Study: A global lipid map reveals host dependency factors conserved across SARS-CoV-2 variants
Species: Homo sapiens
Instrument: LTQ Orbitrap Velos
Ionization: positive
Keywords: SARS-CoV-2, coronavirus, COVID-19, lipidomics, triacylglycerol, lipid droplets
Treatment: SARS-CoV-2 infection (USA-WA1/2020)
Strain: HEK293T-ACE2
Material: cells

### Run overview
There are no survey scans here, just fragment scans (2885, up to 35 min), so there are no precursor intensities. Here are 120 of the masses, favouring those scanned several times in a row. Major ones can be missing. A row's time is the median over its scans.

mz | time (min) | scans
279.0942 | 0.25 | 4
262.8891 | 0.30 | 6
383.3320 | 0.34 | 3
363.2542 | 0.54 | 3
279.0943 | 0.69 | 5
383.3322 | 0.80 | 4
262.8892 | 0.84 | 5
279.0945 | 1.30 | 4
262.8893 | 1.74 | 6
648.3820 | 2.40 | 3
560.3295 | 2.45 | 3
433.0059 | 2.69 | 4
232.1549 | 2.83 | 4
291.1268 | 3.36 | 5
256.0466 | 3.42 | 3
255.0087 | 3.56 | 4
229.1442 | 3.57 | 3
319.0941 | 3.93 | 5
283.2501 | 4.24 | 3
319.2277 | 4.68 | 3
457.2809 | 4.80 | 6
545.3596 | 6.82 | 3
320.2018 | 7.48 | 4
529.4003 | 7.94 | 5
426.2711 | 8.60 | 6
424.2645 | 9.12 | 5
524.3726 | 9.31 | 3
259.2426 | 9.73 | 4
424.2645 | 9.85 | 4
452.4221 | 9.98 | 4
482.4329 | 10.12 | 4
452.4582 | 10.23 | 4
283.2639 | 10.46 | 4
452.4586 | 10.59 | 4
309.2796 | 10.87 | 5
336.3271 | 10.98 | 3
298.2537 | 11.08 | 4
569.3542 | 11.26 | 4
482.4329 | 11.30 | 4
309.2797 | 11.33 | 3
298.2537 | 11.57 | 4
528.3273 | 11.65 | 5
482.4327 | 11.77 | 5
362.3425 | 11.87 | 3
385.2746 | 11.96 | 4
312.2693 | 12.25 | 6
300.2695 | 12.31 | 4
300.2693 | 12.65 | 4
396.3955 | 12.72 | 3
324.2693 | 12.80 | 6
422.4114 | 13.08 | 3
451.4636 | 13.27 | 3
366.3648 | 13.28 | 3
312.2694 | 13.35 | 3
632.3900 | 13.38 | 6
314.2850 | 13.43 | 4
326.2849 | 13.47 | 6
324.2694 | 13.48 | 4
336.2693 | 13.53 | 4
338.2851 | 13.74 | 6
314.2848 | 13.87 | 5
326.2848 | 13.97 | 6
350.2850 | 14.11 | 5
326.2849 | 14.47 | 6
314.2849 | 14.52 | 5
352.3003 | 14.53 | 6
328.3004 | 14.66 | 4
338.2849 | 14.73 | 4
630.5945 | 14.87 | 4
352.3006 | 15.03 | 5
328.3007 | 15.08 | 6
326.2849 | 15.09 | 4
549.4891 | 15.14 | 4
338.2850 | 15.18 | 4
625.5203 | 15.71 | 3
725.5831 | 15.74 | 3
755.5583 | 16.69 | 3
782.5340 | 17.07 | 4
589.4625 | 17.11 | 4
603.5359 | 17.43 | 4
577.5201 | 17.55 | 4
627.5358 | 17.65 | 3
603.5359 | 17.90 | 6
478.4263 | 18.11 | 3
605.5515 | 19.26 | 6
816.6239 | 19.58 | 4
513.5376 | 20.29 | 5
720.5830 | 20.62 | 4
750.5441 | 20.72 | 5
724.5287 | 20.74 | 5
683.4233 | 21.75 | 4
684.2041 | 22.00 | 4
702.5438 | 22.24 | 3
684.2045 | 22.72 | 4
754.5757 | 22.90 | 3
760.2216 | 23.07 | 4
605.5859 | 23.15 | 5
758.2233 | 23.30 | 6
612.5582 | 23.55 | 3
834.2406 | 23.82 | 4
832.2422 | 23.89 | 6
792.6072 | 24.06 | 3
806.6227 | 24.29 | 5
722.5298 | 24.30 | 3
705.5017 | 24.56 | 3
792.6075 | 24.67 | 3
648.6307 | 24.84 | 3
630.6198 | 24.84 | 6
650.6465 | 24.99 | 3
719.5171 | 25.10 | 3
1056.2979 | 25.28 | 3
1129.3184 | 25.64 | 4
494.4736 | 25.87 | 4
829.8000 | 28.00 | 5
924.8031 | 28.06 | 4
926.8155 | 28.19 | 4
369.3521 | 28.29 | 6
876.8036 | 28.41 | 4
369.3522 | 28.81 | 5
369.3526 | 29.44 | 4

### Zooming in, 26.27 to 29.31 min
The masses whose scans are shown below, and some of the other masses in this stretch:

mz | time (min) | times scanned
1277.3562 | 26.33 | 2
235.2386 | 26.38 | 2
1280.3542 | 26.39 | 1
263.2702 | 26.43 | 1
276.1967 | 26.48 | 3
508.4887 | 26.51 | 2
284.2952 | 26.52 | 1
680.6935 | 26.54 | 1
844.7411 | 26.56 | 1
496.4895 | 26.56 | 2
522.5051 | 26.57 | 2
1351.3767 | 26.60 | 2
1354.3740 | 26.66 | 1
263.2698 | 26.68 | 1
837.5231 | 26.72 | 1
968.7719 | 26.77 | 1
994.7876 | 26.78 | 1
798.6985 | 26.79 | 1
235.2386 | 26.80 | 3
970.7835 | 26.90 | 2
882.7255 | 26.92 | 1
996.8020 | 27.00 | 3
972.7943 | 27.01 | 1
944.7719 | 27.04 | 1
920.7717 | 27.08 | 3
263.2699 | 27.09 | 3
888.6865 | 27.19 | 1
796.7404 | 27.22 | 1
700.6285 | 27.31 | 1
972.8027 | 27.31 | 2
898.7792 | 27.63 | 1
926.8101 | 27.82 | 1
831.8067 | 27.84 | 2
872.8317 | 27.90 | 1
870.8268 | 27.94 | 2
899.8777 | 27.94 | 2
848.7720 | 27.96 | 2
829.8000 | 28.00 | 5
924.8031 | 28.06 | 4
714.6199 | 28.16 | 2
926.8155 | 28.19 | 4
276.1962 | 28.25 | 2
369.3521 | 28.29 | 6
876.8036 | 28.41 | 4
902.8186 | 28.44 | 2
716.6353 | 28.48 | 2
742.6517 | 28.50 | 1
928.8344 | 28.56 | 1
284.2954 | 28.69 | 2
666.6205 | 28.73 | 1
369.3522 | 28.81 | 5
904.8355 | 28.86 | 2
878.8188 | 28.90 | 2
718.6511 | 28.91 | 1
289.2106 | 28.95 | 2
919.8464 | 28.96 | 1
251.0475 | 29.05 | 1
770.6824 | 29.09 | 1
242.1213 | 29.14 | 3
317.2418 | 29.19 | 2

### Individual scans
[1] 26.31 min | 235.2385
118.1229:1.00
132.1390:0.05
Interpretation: Ion formula probably C12H31N2O2+. Confidence 0.71.
Annotated peaks: 132.1390 = C7H18NO+; 118.1229 = C6H16NO+

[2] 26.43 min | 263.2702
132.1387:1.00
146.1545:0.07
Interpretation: Ion formula probably C14H35N2O2+. This scan alone may not settle the call. Confidence 0.80.
Annotated peaks: 146.1545 = C8H20NO+; 132.1387 = C7H18NO+

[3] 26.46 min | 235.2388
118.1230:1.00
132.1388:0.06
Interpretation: The ion is C12H31N2O2+. This scan alone may not settle the call. Confidence 0.91.
Annotated peaks: 132.1388 = C7H18NO+; 118.1230 = C6H16NO+

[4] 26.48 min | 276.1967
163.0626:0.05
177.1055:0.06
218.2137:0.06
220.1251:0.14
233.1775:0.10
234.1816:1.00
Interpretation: The ion is C17H26NO2+. This scan alone may not settle the call. Much of the strong signal is not assigned to this ion.

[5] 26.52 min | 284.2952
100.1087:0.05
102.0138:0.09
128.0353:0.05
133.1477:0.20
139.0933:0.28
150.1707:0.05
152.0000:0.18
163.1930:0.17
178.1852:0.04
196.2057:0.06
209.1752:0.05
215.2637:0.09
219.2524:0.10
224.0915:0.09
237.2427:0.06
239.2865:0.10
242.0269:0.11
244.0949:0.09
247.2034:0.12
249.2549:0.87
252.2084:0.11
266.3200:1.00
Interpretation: Ion formula probably C18H38NO+. Much of the strong signal is not assigned to this ion.

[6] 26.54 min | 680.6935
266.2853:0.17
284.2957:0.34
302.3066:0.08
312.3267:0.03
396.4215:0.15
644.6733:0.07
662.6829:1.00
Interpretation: Likely the lipid Cer 44:0;O2 (C44H89NO3, [M+H]+). Confidence 0.71.
Annotated peaks: 662.6829 = C44H88NO2+ (H2O lost); 644.6733 = C44H86NO+ (2 H2O lost); 396.4215 = C26H54NO+; 302.3066 = C18H40NO2+; 284.2957 = C18H38NO+; 266.2853 = C18H36N+

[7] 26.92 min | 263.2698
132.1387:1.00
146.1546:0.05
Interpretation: Ion formula probably C14H35N2O2+. Confidence 0.71.
Annotated peaks: 146.1546 = C8H20NO+; 132.1387 = C7H18NO+

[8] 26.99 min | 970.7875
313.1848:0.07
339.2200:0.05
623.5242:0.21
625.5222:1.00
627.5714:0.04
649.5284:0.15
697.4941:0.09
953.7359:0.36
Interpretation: Ion formula probably C63H104NO6+.
Annotated peaks: 649.5284 = C39H71NO6+•; 627.5714 = C42H75O3+; 625.5222 = C41H69O4+; 623.5242 = C38H71O6+

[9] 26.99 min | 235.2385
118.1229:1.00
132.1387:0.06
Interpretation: Ion formula probably C12H31N2O2+. Confidence 0.81.
Annotated peaks: 132.1387 = C7H18NO+; 118.1229 = C6H16NO+

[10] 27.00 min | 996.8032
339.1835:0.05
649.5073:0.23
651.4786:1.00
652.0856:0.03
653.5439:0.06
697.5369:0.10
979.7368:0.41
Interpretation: Ion formula probably C65H106NO6+. Confidence 0.89.
Annotated peaks: 651.4786 = C45H63O3+; 649.5073 = C42H67NO4+•

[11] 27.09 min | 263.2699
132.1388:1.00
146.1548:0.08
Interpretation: Ion formula probably C14H35N2O2+. Confidence 0.54.
Annotated peaks: 146.1548 = C8H20NO+; 132.1388 = C7H18NO+

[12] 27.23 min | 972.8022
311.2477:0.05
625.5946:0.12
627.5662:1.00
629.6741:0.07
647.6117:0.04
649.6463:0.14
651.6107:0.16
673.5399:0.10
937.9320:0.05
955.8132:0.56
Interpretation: Ion formula probably C63H106NO6+.

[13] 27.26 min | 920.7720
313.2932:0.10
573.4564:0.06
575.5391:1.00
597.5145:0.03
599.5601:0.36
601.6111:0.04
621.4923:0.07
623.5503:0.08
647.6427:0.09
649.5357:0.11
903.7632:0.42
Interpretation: Ion formula probably C59H102NO6+.

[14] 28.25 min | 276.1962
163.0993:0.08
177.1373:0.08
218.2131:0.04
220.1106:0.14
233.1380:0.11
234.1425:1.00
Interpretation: The ion is C17H26NO2+. This scan alone may not settle the call. Much of the strong signal is not assigned to this ion.

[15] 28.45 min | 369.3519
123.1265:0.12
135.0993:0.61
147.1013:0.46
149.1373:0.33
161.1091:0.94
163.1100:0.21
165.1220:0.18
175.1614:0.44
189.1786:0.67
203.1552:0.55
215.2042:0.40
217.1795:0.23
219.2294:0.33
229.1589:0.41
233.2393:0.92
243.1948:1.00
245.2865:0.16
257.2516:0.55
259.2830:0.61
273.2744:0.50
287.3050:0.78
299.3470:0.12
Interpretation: The ion is C27H45+. This scan alone may not settle the call. Much of the strong signal is not assigned to this ion.

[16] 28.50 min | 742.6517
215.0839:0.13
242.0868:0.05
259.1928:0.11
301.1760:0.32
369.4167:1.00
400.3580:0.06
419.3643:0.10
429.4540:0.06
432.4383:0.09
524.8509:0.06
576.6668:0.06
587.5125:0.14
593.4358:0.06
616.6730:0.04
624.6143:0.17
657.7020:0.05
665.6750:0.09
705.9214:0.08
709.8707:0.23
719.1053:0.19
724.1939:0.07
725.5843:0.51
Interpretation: Ion formula probably C51H84NO2+. This scan alone may not settle the call. Much of the strong signal is not assigned to this ion.

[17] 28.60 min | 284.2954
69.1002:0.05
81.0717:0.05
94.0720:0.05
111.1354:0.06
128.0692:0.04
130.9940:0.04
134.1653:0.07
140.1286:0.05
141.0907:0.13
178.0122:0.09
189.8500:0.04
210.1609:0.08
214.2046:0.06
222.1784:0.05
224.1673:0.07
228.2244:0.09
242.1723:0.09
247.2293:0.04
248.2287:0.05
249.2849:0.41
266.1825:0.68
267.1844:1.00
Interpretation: Ion formula probably C18H38NO+. Much of the strong signal is not assigned to this ion.

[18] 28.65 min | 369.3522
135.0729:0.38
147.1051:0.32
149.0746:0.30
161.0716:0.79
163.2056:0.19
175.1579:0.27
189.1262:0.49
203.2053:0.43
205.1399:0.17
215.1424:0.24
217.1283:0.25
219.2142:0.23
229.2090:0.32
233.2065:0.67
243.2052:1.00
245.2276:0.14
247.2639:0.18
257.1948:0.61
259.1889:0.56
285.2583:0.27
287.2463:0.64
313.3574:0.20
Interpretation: The ion is C27H45+. This scan alone may not settle the call. Much of the strong signal is not assigned to this ion.

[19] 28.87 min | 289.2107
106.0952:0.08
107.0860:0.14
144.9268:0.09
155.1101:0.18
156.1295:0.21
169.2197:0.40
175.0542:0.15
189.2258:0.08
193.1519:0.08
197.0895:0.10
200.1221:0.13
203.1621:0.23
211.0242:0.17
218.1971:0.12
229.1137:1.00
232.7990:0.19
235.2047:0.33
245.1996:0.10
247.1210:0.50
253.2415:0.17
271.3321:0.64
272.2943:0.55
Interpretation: No annotation.

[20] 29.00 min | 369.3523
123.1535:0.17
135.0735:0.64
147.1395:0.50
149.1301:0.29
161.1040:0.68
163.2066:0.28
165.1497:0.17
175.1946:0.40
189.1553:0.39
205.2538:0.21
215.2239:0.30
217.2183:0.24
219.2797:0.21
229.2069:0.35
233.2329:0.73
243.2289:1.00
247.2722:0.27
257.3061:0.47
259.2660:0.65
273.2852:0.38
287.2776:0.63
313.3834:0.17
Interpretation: The ion is C27H45+. This scan alone may not settle the call. Much of the strong signal is not assigned to this ion.

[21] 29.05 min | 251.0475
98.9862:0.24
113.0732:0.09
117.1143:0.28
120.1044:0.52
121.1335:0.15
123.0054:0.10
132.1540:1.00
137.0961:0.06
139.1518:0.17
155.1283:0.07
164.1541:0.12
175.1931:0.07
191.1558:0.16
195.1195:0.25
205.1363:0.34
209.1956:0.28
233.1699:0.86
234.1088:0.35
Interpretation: No annotation.

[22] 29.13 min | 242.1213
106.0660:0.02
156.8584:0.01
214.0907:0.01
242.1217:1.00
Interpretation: Ion formula probably C12H20NO2S+. Confidence 0.59.
Annotated peaks: 242.1217 = C12H20NO2S+ precursor; 214.0907 = C10H16NO2S+ (C2H4 lost); 106.0660 = C7H8N+

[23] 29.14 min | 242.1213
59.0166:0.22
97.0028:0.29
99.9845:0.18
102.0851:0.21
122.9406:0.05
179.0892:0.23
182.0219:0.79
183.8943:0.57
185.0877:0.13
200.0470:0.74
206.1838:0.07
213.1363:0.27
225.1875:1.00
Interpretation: Ion formula probably C12H20NO2S+. This scan alone may not settle the call. Much of the strong signal is not assigned to this ion.

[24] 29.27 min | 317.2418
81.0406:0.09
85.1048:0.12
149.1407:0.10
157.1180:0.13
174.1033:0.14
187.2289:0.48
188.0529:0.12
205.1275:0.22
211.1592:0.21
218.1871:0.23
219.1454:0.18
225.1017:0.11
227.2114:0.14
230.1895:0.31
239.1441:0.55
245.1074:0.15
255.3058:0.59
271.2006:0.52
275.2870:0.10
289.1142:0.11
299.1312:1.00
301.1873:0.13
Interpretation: Losses from the precursor: C2H6O to 271.2006.

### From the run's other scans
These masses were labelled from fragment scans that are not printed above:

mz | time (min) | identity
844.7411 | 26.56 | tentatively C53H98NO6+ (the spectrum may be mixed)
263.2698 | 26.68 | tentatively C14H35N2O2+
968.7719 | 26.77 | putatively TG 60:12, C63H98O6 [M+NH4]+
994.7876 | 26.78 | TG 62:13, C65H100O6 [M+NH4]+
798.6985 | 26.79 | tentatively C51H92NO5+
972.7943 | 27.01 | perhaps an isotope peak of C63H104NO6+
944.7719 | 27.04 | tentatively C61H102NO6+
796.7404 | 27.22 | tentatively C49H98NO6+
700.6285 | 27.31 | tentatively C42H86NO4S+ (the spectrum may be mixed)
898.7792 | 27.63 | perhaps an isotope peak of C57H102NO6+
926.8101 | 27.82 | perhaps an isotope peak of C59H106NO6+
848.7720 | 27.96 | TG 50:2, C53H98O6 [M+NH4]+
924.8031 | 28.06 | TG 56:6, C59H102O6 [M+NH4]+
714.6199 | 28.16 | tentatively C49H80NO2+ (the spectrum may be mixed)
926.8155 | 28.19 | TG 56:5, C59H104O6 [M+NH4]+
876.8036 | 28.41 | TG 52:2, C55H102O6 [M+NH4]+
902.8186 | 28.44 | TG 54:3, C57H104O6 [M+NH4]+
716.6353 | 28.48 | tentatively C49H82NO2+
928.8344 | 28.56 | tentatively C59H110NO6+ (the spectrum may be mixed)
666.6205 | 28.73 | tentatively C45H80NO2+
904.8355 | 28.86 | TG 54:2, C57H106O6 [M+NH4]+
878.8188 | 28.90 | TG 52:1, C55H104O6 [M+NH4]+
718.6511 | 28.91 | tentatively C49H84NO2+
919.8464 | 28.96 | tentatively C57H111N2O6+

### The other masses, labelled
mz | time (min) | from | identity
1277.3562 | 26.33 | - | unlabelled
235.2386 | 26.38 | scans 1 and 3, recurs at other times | tentatively C12H31N2O2+ (perhaps background, or a peak's tail)
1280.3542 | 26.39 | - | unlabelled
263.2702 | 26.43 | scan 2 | tentatively C14H35N2O2+
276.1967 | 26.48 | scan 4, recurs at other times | probably C17H26NO2+ (the spectrum may be mixed) (perhaps background, or a peak's tail)
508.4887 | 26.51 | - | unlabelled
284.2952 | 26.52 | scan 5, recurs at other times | tentatively C18H38NO+ (the spectrum may be mixed) (perhaps background, or a peak's tail)
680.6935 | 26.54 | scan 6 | likely Cer 44:0;O2, C44H89NO3 [M+H]+
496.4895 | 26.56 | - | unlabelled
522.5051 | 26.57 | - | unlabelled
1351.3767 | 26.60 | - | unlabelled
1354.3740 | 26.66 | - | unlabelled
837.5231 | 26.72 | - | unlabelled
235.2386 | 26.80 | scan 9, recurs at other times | tentatively C12H31N2O2+ (perhaps background, or a peak's tail)
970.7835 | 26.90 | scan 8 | tentatively C63H104NO6+
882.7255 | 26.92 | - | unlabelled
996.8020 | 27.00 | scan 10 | tentatively C65H106NO6+
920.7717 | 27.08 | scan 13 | tentatively C59H102NO6+
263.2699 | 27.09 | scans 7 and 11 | tentatively C14H35N2O2+
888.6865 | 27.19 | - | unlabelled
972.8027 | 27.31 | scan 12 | tentatively C63H106NO6+
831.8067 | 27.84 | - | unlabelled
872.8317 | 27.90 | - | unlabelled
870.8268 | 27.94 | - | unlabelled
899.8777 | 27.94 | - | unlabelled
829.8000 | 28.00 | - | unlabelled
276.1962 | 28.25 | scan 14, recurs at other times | probably C17H26NO2+ (the spectrum may be mixed) (perhaps background, or a peak's tail)
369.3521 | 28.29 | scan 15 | probably C27H45+ (the spectrum may be mixed)
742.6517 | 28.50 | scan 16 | tentatively C51H84NO2+ (the spectrum may be mixed)
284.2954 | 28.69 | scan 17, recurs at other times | tentatively C18H38NO+ (the spectrum may be mixed) (perhaps background, or a peak's tail)
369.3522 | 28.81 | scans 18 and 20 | probably C27H45+ (the spectrum may be mixed)
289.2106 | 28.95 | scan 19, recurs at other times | unlabelled (perhaps background, or a peak's tail)
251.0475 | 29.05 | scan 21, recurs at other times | unlabelled (perhaps background, or a peak's tail)
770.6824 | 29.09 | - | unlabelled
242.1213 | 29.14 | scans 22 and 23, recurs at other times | tentatively C12H20NO2S+ (perhaps background, or a peak's tail)
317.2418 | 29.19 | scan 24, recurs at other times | unlabelled (perhaps background, or a peak's tail)